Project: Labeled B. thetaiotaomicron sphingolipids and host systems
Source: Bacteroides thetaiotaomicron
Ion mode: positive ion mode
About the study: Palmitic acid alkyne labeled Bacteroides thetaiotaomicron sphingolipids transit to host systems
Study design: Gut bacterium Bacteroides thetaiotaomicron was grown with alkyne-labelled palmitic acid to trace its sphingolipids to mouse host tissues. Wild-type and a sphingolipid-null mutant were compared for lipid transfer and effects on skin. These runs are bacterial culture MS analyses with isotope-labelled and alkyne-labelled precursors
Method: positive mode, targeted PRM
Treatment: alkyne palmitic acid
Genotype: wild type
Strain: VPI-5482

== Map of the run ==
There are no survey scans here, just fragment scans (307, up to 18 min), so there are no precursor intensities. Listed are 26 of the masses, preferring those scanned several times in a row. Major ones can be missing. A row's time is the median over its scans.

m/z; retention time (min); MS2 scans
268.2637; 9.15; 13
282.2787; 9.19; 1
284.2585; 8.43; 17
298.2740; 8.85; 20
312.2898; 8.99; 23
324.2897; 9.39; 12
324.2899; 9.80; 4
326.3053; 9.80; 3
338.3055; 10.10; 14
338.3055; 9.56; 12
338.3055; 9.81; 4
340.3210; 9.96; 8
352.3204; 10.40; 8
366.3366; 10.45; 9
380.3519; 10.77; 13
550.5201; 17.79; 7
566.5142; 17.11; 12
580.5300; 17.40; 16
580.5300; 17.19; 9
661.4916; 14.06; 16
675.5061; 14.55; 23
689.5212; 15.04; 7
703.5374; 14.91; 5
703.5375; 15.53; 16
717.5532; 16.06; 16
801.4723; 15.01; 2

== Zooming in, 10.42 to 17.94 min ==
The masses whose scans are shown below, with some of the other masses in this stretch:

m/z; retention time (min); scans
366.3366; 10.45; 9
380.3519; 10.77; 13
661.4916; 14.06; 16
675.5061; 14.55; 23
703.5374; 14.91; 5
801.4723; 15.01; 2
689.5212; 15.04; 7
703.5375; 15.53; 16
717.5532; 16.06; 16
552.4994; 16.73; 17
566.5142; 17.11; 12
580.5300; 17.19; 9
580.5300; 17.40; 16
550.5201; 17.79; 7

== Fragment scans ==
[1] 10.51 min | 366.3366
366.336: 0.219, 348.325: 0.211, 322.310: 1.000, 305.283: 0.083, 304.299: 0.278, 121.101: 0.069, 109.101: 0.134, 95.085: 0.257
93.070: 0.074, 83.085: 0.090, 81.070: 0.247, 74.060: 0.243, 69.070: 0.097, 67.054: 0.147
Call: The ion is C23H44NO2+.
Fragment ions:
67.054: C5H7+
69.070: C5H9+
74.060: C3H8NO+
81.070: C6H9+
83.085: C6H11+
93.070: C7H9+
95.085: C7H11+
109.101: C8H13+
121.101: C9H13+
304.299: C21H38N+ (loss of C2H6O2)
305.283: C21H37O+ (loss of C2H7NO)
322.310: C21H40NO+ (loss of C2H4O)
348.325: C23H42NO+ (loss of H2O)
366.336: C23H44NO2+ precursor

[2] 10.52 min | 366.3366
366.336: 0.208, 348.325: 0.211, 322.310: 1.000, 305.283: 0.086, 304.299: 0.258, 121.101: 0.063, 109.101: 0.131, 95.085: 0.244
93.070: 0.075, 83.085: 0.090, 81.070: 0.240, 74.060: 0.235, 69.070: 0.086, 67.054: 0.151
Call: The ion is C23H44NO2+.
Fragment ions:
67.054: C5H7+
69.070: C5H9+
74.060: C3H8NO+
81.070: C6H9+
83.085: C6H11+
93.070: C7H9+
95.085: C7H11+
109.101: C8H13+
121.101: C9H13+
304.299: C21H38N+ (loss of C2H6O2)
305.283: C21H37O+ (loss of C2H7NO)
322.310: C21H40NO+ (loss of C2H4O)
348.325: C23H42NO+ (loss of H2O)
366.336: C23H44NO2+ precursor

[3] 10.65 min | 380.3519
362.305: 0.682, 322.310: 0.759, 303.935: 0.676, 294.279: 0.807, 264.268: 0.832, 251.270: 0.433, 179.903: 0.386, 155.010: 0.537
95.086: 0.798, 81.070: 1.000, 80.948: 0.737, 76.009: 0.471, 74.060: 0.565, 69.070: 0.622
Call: Tentative composition C24H46NO2+.
Fragment ions:
69.070: C5H9+
74.060: C3H8NO+
81.070: C6H9+
95.086: C7H11+
264.268: C18H34N+ (loss of C6H12O2)
294.279: C19H36NO+ (loss of C5H10O)
322.310: C21H40NO+ (loss of C3H6O)

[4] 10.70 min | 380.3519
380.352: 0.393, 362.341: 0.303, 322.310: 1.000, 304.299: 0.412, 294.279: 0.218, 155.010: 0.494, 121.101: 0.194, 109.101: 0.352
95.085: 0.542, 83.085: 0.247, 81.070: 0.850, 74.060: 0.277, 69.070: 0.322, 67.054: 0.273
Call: The ion is C24H46NO2+.
Fragment ions:
67.054: C5H7+
69.070: C5H9+
74.060: C3H8NO+
81.070: C6H9+
83.085: C6H11+
95.085: C7H11+
109.101: C8H13+
121.101: C9H13+
294.279: C19H36NO+ (loss of C5H10O)
304.299: C21H38N+ (loss of C3H8O2)
322.310: C21H40NO+ (loss of C3H6O)
362.341: C24H44NO+ (loss of H2O)
380.352: C24H46NO2+ precursor

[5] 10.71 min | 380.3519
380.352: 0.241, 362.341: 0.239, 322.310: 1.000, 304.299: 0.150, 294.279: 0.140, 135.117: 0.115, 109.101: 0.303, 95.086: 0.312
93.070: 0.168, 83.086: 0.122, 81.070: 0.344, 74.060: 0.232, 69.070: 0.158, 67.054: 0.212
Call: The ion is C24H46NO2+.
Fragment ions:
67.054: C5H7+
69.070: C5H9+
74.060: C3H8NO+
81.070: C6H9+
83.086: C6H11+
93.070: C7H9+
95.086: C7H11+
109.101: C8H13+
135.117: C10H15+
294.279: C19H36NO+ (loss of C5H10O)
304.299: C21H38N+ (loss of C3H8O2)
322.310: C21H40NO+ (loss of C3H6O)
362.341: C24H44NO+ (loss of H2O)
380.352: C24H46NO2+ precursor

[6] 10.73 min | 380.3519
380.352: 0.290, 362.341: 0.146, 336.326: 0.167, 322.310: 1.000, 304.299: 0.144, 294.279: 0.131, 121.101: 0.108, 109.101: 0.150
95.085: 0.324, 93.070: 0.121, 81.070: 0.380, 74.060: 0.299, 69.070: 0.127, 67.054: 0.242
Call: The ion is C24H46NO2+.
Fragment ions:
67.054: C5H7+
69.070: C5H9+
74.060: C3H8NO+
81.070: C6H9+
93.070: C7H9+
95.085: C7H11+
109.101: C8H13+
121.101: C9H13+
294.279: C19H36NO+ (loss of C5H10O)
304.299: C21H38N+ (loss of C3H8O2)
322.310: C21H40NO+ (loss of C3H6O)
336.326: C22H42NO+ (loss of C2H4O)
362.341: C24H44NO+ (loss of H2O)
380.352: C24H46NO2+ precursor

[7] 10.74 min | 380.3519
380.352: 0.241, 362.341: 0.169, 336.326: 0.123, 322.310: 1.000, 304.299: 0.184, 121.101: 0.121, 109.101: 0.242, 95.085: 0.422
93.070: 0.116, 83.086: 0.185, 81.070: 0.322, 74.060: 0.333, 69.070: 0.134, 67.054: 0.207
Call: The ion is C24H46NO2+.
Fragment ions:
67.054: C5H7+
69.070: C5H9+
74.060: C3H8NO+
81.070: C6H9+
83.086: C6H11+
93.070: C7H9+
95.085: C7H11+
109.101: C8H13+
121.101: C9H13+
304.299: C21H38N+ (loss of C3H8O2)
322.310: C21H40NO+ (loss of C3H6O)
336.326: C22H42NO+ (loss of C2H4O)
362.341: C24H44NO+ (loss of H2O)
380.352: C24H46NO2+ precursor

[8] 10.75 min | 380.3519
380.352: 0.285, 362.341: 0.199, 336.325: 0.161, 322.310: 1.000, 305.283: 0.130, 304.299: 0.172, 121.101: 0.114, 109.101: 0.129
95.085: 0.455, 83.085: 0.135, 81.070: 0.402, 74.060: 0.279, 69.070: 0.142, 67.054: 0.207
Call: The ion is C24H46NO2+.
Fragment ions:
67.054: C5H7+
69.070: C5H9+
74.060: C3H8NO+
81.070: C6H9+
83.085: C6H11+
95.085: C7H11+
109.101: C8H13+
121.101: C9H13+
304.299: C21H38N+ (loss of C3H8O2)
305.283: C21H37O+ (loss of C3H9NO)
322.310: C21H40NO+ (loss of C3H6O)
336.325: C22H42NO+ (loss of C2H4O)
362.341: C24H44NO+ (loss of H2O)
380.352: C24H46NO2+ precursor

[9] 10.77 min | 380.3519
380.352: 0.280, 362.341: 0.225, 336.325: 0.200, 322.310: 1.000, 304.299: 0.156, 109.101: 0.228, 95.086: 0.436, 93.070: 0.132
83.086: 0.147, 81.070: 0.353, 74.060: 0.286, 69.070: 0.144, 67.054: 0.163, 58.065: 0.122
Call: The ion is C24H46NO2+.
Fragment ions:
58.065: C3H8N+
67.054: C5H7+
69.070: C5H9+
74.060: C3H8NO+
81.070: C6H9+
83.086: C6H11+
93.070: C7H9+
95.086: C7H11+
109.101: C8H13+
304.299: C21H38N+ (loss of C3H8O2)
322.310: C21H40NO+ (loss of C3H6O)
336.325: C22H42NO+ (loss of C2H4O)
362.341: C24H44NO+ (loss of H2O)
380.352: C24H46NO2+ precursor

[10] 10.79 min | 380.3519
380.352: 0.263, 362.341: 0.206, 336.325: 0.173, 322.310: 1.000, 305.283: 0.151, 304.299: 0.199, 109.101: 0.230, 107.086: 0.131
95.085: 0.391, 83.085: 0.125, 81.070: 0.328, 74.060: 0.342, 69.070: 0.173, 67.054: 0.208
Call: The ion is C24H46NO2+.
Fragment ions:
67.054: C5H7+
69.070: C5H9+
74.060: C3H8NO+
81.070: C6H9+
83.085: C6H11+
95.085: C7H11+
107.086: C8H11+
109.101: C8H13+
304.299: C21H38N+ (loss of C3H8O2)
305.283: C21H37O+ (loss of C3H9NO)
322.310: C21H40NO+ (loss of C3H6O)
336.325: C22H42NO+ (loss of C2H4O)
362.341: C24H44NO+ (loss of H2O)
380.352: C24H46NO2+ precursor

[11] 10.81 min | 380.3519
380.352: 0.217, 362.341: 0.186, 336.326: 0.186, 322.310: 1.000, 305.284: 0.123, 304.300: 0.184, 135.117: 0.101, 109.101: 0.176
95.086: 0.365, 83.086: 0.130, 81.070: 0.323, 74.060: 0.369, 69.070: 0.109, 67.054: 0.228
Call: The ion is C24H46NO2+.
Fragment ions:
67.054: C5H7+
69.070: C5H9+
74.060: C3H8NO+
81.070: C6H9+
83.086: C6H11+
95.086: C7H11+
109.101: C8H13+
135.117: C10H15+
304.300: C21H38N+ (loss of C3H8O2)
305.284: C21H37O+ (loss of C3H9NO)
322.310: C21H40NO+ (loss of C3H6O)
336.326: C22H42NO+ (loss of C2H4O)
362.341: C24H44NO+ (loss of H2O)
380.352: C24H46NO2+ precursor

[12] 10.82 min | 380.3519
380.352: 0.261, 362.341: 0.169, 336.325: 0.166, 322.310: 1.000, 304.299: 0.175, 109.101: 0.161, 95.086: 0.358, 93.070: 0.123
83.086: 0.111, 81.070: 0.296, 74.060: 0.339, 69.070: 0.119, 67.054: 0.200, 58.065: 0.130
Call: The ion is C24H46NO2+.
Fragment ions:
58.065: C3H8N+
67.054: C5H7+
69.070: C5H9+
74.060: C3H8NO+
81.070: C6H9+
83.086: C6H11+
93.070: C7H9+
95.086: C7H11+
109.101: C8H13+
304.299: C21H38N+ (loss of C3H8O2)
322.310: C21H40NO+ (loss of C3H6O)
336.325: C22H42NO+ (loss of C2H4O)
362.341: C24H44NO+ (loss of H2O)
380.352: C24H46NO2+ precursor

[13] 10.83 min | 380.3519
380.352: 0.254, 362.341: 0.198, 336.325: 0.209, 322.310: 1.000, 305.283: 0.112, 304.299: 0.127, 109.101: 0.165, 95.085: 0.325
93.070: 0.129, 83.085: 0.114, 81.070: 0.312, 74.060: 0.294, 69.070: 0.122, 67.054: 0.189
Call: The ion is C24H46NO2+.
Fragment ions:
67.054: C5H7+
69.070: C5H9+
74.060: C3H8NO+
81.070: C6H9+
83.085: C6H11+
93.070: C7H9+
95.085: C7H11+
109.101: C8H13+
304.299: C21H38N+ (loss of C3H8O2)
305.283: C21H37O+ (loss of C3H9NO)
322.310: C21H40NO+ (loss of C3H6O)
336.325: C22H42NO+ (loss of C2H4O)
362.341: C24H44NO+ (loss of H2O)
380.352: C24H46NO2+ precursor

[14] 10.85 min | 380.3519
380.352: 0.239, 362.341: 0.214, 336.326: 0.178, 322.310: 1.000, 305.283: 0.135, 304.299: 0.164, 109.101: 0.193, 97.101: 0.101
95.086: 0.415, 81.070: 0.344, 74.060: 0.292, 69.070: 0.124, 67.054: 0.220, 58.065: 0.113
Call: The ion is C24H46NO2+.
Fragment ions:
58.065: C3H8N+
67.054: C5H7+
69.070: C5H9+
74.060: C3H8NO+
81.070: C6H9+
95.086: C7H11+
97.101: C7H13+
109.101: C8H13+
304.299: C21H38N+ (loss of C3H8O2)
305.283: C21H37O+ (loss of C3H9NO)
322.310: C21H40NO+ (loss of C3H6O)
336.326: C22H42NO+ (loss of C2H4O)
362.341: C24H44NO+ (loss of H2O)
380.352: C24H46NO2+ precursor

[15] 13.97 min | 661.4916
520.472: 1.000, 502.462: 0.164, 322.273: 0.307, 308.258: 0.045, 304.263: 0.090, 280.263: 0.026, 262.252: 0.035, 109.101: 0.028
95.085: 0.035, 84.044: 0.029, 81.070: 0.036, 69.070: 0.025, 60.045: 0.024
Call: Likely the lipid PE-Cer 33:2;O3 (C35H69N2O7P, [M+H]+).
Fragment ions:
304.263: C20H34NO+
308.258: C19H34NO2+
322.273: C20H36NO2+
502.462: C33H60NO2+
520.472: C33H62NO3+ (loss of C2H8NO4P)

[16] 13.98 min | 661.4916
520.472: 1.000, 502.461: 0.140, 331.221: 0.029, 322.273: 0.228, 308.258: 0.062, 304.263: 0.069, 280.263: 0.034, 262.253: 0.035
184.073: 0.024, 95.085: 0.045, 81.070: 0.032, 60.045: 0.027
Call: Likely the lipid PE-Cer 33:2;O3 (C35H69N2O7P, [M+H]+).
Fragment ions:
95.085: C7H11+
304.263: C20H34NO+
308.258: C19H34NO2+
322.273: C20H36NO2+
502.461: C33H60NO2+
520.472: C33H62NO3+ (loss of C2H8NO4P)

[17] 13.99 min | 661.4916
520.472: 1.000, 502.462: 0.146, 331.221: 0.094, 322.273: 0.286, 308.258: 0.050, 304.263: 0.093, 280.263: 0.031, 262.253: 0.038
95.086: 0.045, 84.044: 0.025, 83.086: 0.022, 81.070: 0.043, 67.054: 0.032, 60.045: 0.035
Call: Likely the lipid PE-Cer 33:2;O3 (C35H69N2O7P, [M+H]+).
Fragment ions:
81.070: C6H9+
95.086: C7H11+
304.263: C20H34NO+
308.258: C19H34NO2+
322.273: C20H36NO2+
502.462: C33H60NO2+
520.472: C33H62NO3+ (loss of C2H8NO4P)

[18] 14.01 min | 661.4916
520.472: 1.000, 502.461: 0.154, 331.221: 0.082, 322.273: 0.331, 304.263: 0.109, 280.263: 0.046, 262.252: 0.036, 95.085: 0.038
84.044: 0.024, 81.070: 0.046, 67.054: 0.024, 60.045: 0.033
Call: Likely the lipid PE-Cer 33:2;O3 (C35H69N2O7P, [M+H]+).
Fragment ions:
81.070: C6H9+
280.263: C18H34NO+
304.263: C20H34NO+
322.273: C20H36NO2+
502.461: C33H60NO2+
520.472: C33H62NO3+ (loss of C2H8NO4P)

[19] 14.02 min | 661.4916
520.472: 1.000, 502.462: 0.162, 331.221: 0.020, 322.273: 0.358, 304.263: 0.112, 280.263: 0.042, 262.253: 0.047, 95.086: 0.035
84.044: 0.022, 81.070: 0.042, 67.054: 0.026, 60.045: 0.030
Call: Likely the lipid PE-Cer 33:2;O3 (C35H69N2O7P, [M+H]+).
Fragment ions:
81.070: C6H9+
262.253: C18H32N+
280.263: C18H34NO+
304.263: C20H34NO+
322.273: C20H36NO2+
502.462: C33H60NO2+
520.472: C33H62NO3+ (loss of C2H8NO4P)

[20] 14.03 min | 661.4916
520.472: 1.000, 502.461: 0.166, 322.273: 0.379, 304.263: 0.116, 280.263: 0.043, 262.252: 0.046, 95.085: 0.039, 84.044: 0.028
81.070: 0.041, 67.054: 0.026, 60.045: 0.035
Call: Likely the lipid PE-Cer 33:2;O3 (C35H69N2O7P, [M+H]+).
Fragment ions:
81.070: C6H9+
262.252: C18H32N+
280.263: C18H34NO+
304.263: C20H34NO+
322.273: C20H36NO2+
502.461: C33H60NO2+
520.472: C33H62NO3+ (loss of C2H8NO4P)

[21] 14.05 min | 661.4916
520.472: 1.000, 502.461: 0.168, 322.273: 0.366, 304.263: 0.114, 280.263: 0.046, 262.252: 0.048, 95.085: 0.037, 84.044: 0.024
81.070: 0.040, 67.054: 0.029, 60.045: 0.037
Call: Likely the lipid PE-Cer 33:2;O3 (C35H69N2O7P, [M+H]+).
Fragment ions:
262.252: C18H32N+
280.263: C18H34NO+
304.263: C20H34NO+
322.273: C20H36NO2+
502.461: C33H60NO2+
520.472: C33H62NO3+ (loss of C2H8NO4P)

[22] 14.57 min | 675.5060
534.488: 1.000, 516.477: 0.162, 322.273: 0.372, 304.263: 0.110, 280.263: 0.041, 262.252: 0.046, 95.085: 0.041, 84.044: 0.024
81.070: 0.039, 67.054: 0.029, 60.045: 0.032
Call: A weak lead: PE-Cer 34:2;O3, C36H71N2O7P, [M+H]+.
Fragment ions:
95.085: C7H11+
262.252: C18H32N+
280.263: C18H34NO+
304.263: C20H34NO+
322.273: C20H36NO2+
516.477: C34H62NO2+
534.488: C34H64NO3+ (loss of C2H8NO4P)

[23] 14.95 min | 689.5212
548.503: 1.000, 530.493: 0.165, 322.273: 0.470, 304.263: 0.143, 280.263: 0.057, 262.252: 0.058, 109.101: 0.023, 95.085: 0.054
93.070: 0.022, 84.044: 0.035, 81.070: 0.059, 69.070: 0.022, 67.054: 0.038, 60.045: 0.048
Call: Likely the lipid PE-Cer 35:2;O3 (C37H73N2O7P, [M+H]+).
Fragment ions:
60.045: C2H6NO+
81.070: C6H9+
95.085: C7H11+
262.252: C18H32N+
280.263: C18H34NO+
304.263: C20H34NO+
322.273: C20H36NO2+
530.493: C35H64NO2+
548.503: C35H66NO3+ (loss of C2H8NO4P)

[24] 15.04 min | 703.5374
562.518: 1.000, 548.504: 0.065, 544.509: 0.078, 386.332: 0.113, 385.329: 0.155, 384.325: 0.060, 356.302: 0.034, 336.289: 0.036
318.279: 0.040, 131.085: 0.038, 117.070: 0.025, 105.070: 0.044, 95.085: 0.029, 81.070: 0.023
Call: Likely the lipid PE-Cer 36:2;O3 (C38H75N2O7P, [M+H]+).
Fragment ions:
105.070: C8H9+
318.279: C21H36NO+
384.325: C26H42NO+
544.509: C36H66NO2+
548.504: C35H66NO3+ (loss of C3H10NO4P)
562.518: C36H68NO3+ (loss of C2H8NO4P)

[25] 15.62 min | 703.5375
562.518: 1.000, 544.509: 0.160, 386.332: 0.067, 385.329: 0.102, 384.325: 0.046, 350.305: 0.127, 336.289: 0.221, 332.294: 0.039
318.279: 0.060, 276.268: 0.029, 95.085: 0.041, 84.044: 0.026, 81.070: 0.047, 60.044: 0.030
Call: Ion C38H76N2O7P+, likely [M+H]+ of C38H75N2O7P; structure open.
Fragment ions:
81.070: C6H9+
95.085: C7H11+
318.279: C21H36NO+
336.289: C21H38NO2+
350.305: C22H40NO2+
384.325: C26H42NO+
544.509: C36H66NO2+
562.518: C36H68NO3+ (loss of C2H8NO4P)

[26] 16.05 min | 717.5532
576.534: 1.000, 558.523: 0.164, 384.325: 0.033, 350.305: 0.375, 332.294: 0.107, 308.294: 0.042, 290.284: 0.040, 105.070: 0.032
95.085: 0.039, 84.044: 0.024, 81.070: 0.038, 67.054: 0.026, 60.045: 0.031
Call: A weak lead: PE-Cer 37:2;O3, C39H77N2O7P, [M+H]+.
Fragment ions:
308.294: C20H38NO+
332.294: C22H38NO+
350.305: C22H40NO2+
558.523: C37H68NO2+
576.534: C37H70NO3+ (loss of C2H8NO4P)

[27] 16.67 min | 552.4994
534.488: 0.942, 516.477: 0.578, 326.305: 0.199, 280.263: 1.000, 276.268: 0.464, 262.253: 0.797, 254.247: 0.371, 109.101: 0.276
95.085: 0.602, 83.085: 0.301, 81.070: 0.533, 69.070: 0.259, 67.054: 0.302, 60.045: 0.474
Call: Tentative composition C34H66NO4+.
Fragment ions:
60.045: C2H6NO+
67.054: C5H7+
69.070: C5H9+
81.070: C6H9+
83.085: C6H11+
95.085: C7H11+
109.101: C8H13+
254.247: C16H32NO+
262.253: C18H32N+
276.268: C19H34N+
280.263: C18H34NO+
326.305: C20H40NO2+
516.477: C34H62NO2+ (loss of 2 H2O)
534.488: C34H64NO3+ (loss of H2O)

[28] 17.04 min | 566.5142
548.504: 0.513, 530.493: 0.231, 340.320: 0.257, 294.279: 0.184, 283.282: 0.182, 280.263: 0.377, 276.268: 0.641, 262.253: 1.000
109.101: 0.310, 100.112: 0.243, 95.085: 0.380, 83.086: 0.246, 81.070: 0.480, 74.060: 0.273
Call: Likely the lipid Cer 35:2;O3 (C35H67NO4, [M+H]+).
Fragment ions:
74.060: C3H8NO+
81.070: C6H9+
83.086: C6H11+
95.085: C7H11+
100.112: C6H14N+
109.101: C8H13+
262.253: C18H32N+
276.268: C19H34N+
280.263: C18H34NO+
294.279: C19H36NO+
340.320: C21H42NO2+
530.493: C35H64NO2+ (loss of 2 H2O)
548.504: C35H66NO3+ (loss of H2O)

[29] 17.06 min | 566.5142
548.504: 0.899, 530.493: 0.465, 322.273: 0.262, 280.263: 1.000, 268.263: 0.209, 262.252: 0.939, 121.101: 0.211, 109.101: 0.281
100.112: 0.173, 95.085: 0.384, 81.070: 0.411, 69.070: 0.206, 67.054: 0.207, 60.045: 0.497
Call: Likely the lipid Cer 35:2;O3 (C35H67NO4, [M+H]+).
Fragment ions:
60.045: C2H6NO+
67.054: C5H7+
69.070: C5H9+
81.070: C6H9+
95.085: C7H11+
100.112: C6H14N+
109.101: C8H13+
121.101: C9H13+
262.252: C18H32N+
268.263: C17H34NO+
280.263: C18H34NO+
322.273: C20H36NO2+
530.493: C35H64NO2+ (loss of 2 H2O)
548.504: C35H66NO3+ (loss of H2O)

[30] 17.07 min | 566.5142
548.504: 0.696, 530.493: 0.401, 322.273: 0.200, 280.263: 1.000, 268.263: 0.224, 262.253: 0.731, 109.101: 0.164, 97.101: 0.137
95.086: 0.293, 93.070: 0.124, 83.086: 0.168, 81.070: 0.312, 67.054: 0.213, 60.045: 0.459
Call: Likely the lipid Cer 35:2;O3 (C35H67NO4, [M+H]+).
Fragment ions:
60.045: C2H6NO+
67.054: C5H7+
81.070: C6H9+
83.086: C6H11+
93.070: C7H9+
95.086: C7H11+
97.101: C7H13+
109.101: C8H13+
262.253: C18H32N+
268.263: C17H34NO+
280.263: C18H34NO+
322.273: C20H36NO2+
530.493: C35H64NO2+ (loss of 2 H2O)
548.504: C35H66NO3+ (loss of H2O)

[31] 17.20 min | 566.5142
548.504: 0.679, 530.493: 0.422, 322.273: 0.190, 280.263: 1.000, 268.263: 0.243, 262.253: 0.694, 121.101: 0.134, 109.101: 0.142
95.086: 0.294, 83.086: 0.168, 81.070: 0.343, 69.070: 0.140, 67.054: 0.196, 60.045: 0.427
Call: Likely the lipid Cer 35:2;O3 (C35H67NO4, [M+H]+).
Fragment ions:
60.045: C2H6NO+
67.054: C5H7+
69.070: C5H9+
81.070: C6H9+
83.086: C6H11+
95.086: C7H11+
109.101: C8H13+
121.101: C9H13+
262.253: C18H32N+
268.263: C17H34NO+
280.263: C18H34NO+
322.273: C20H36NO2+
530.493: C35H64NO2+ (loss of 2 H2O)
548.504: C35H66NO3+ (loss of H2O)

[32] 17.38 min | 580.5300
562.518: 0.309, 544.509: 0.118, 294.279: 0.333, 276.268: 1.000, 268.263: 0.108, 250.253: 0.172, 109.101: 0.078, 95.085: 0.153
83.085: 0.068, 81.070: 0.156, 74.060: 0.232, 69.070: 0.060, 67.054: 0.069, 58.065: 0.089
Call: Formula C36H69NO4 ([M+H]+), rings plus double bonds: 3. No structure assigned.
Fragment ions:
58.065: C3H8N+
67.054: C5H7+
69.070: C5H9+
74.060: C3H8NO+
81.070: C6H9+
83.085: C6H11+
95.085: C7H11+
109.101: C8H13+
250.253: C17H32N+
268.263: C17H34NO+
276.268: C19H34N+
294.279: C19H36NO+
544.509: C36H66NO2+ (loss of 2 H2O)
562.518: C36H68NO3+ (loss of H2O)

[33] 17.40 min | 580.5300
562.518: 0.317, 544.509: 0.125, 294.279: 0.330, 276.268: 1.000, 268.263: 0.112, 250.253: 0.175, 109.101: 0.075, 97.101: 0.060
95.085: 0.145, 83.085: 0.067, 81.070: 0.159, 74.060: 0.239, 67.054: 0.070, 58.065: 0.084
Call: Formula only (level 4): C36H69NO4, [M+H]+.
Fragment ions:
58.065: C3H8N+
67.054: C5H7+
74.060: C3H8NO+
81.070: C6H9+
83.085: C6H11+
95.085: C7H11+
97.101: C7H13+
109.101: C8H13+
250.253: C17H32N+
268.263: C17H34NO+
276.268: C19H34N+
294.279: C19H36NO+
544.509: C36H66NO2+ (loss of 2 H2O)
562.518: C36H68NO3+ (loss of H2O)

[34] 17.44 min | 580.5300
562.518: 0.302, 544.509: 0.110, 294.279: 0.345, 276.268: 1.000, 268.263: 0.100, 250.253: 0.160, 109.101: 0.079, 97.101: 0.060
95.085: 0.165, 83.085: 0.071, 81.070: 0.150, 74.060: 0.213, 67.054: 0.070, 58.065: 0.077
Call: Level 4: C36H69NO4 | [M+H]+.
Fragment ions:
58.065: C3H8N+
67.054: C5H7+
74.060: C3H8NO+
81.070: C6H9+
83.085: C6H11+
95.085: C7H11+
97.101: C7H13+
109.101: C8H13+
250.253: C17H32N+
268.263: C17H34NO+
276.268: C19H34N+
294.279: C19H36NO+
544.509: C36H66NO2+ (loss of 2 H2O)
562.518: C36H68NO3+ (loss of H2O)

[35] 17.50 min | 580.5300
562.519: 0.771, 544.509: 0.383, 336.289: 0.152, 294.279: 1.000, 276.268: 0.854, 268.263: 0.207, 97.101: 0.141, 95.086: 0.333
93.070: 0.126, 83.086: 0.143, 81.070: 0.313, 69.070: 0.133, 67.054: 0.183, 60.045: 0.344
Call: A weak lead: Cer 36:2;O3, C36H69NO4, [M+H]+.
Fragment ions:
60.045: C2H6NO+
67.054: C5H7+
69.070: C5H9+
81.070: C6H9+
83.086: C6H11+
93.070: C7H9+
95.086: C7H11+
97.101: C7H13+
268.263: C17H34NO+
276.268: C19H34N+
294.279: C19H36NO+
336.289: C21H38NO2+
544.509: C36H66NO2+ (loss of 2 H2O)
562.519: C36H68NO3+ (loss of H2O)

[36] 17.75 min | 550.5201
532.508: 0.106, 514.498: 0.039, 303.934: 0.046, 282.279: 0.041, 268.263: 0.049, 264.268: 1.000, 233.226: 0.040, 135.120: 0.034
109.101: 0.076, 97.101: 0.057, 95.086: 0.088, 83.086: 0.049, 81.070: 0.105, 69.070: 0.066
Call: Cer 18:1;O2/17:1, C35H67NO3, [M+H]+; ceramide by its class-specific fragments.
Fragment ions:
69.070: C5H9+
81.070: C6H9+
83.086: C6H11+
95.086: C7H11+
97.101: C7H13+
109.101: C8H13+
233.226: C17H29+
264.268: C18H34N+
268.263: C17H34NO+
282.279: C18H36NO+
532.508: C35H66NO2+ (loss of H2O)

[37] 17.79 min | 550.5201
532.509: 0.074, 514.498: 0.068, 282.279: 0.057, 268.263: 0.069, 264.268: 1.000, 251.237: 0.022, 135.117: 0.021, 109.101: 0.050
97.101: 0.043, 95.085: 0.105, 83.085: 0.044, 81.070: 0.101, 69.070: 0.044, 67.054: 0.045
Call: ceramide; Cer 18:1;O2/17:1; C35H67NO3; [M+H]+.
Fragment ions:
67.054: C5H7+
69.070: C5H9+
81.070: C6H9+
83.085: C6H11+
95.085: C7H11+
97.101: C7H13+
109.101: C8H13+
264.268: C18H34N+
268.263: C17H34NO+
282.279: C18H36NO+
514.498: C35H64NO+ (loss of 2 H2O)
532.509: C35H66NO2+ (loss of H2O)

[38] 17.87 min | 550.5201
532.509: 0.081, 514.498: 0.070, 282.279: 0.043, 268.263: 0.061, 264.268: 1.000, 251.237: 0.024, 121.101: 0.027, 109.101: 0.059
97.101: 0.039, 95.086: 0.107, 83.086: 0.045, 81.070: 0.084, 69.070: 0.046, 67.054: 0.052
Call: Level 3: Cer 18:1;O2/17:1 | C35H67NO3 | [M+H]+.
Fragment ions:
67.054: C5H7+
69.070: C5H9+
81.070: C6H9+
83.086: C6H11+
95.086: C7H11+
109.101: C8H13+
264.268: C18H34N+
268.263: C17H34NO+
282.279: C18H36NO+
514.498: C35H64NO+ (loss of 2 H2O)
532.509: C35H66NO2+ (loss of H2O)

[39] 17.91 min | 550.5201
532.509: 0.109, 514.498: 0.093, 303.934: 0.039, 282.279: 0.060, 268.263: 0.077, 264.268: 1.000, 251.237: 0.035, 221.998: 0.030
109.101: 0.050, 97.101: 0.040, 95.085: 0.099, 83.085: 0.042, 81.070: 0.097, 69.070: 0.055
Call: Cer 18:1;O2/17:1, C35H67NO3, [M+H]+; ceramide by its class-specific fragments.
Fragment ions:
69.070: C5H9+
81.070: C6H9+
83.085: C6H11+
95.085: C7H11+
109.101: C8H13+
264.268: C18H34N+
268.263: C17H34NO+
282.279: C18H36NO+
514.498: C35H64NO+ (loss of 2 H2O)
532.509: C35H66NO2+ (loss of H2O)

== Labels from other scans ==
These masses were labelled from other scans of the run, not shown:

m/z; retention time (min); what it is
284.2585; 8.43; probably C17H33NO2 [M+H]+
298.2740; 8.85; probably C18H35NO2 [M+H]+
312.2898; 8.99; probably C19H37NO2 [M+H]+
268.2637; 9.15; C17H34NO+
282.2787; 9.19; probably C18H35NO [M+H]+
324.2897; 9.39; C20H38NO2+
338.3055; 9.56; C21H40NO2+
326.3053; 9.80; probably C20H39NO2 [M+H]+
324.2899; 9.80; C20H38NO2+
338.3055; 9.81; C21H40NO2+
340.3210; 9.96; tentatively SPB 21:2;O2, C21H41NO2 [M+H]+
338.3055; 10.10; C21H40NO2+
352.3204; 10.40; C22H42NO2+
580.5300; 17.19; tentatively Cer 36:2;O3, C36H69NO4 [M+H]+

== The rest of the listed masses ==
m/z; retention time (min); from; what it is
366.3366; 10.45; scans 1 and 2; C23H44NO2+
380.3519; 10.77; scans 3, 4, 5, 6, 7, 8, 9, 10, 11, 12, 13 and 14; tentatively C24H46NO2+
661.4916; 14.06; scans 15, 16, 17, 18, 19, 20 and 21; likely PE-Cer 33:2;O3, C35H69N2O7P [M+H]+
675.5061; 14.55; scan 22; tentatively PE-Cer 34:2;O3, C36H71N2O7P [M+H]+
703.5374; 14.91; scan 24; likely PE-Cer 36:2;O3, C38H75N2O7P [M+H]+
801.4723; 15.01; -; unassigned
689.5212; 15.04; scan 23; likely PE-Cer 35:2;O3, C37H73N2O7P [M+H]+
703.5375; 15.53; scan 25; probably C38H75N2O7P [M+H]+
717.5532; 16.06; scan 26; tentatively PE-Cer 37:2;O3, C39H77N2O7P [M+H]+
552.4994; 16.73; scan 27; tentatively C34H66NO4+
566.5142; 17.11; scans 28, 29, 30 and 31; likely Cer 35:2;O3, C35H67NO4 [M+H]+
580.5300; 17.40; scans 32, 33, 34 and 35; tentatively Cer 36:2;O3, C36H69NO4 [M+H]+
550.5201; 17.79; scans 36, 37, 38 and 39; Cer 18:1;O2/17:1, C35H67NO3 [M+H]+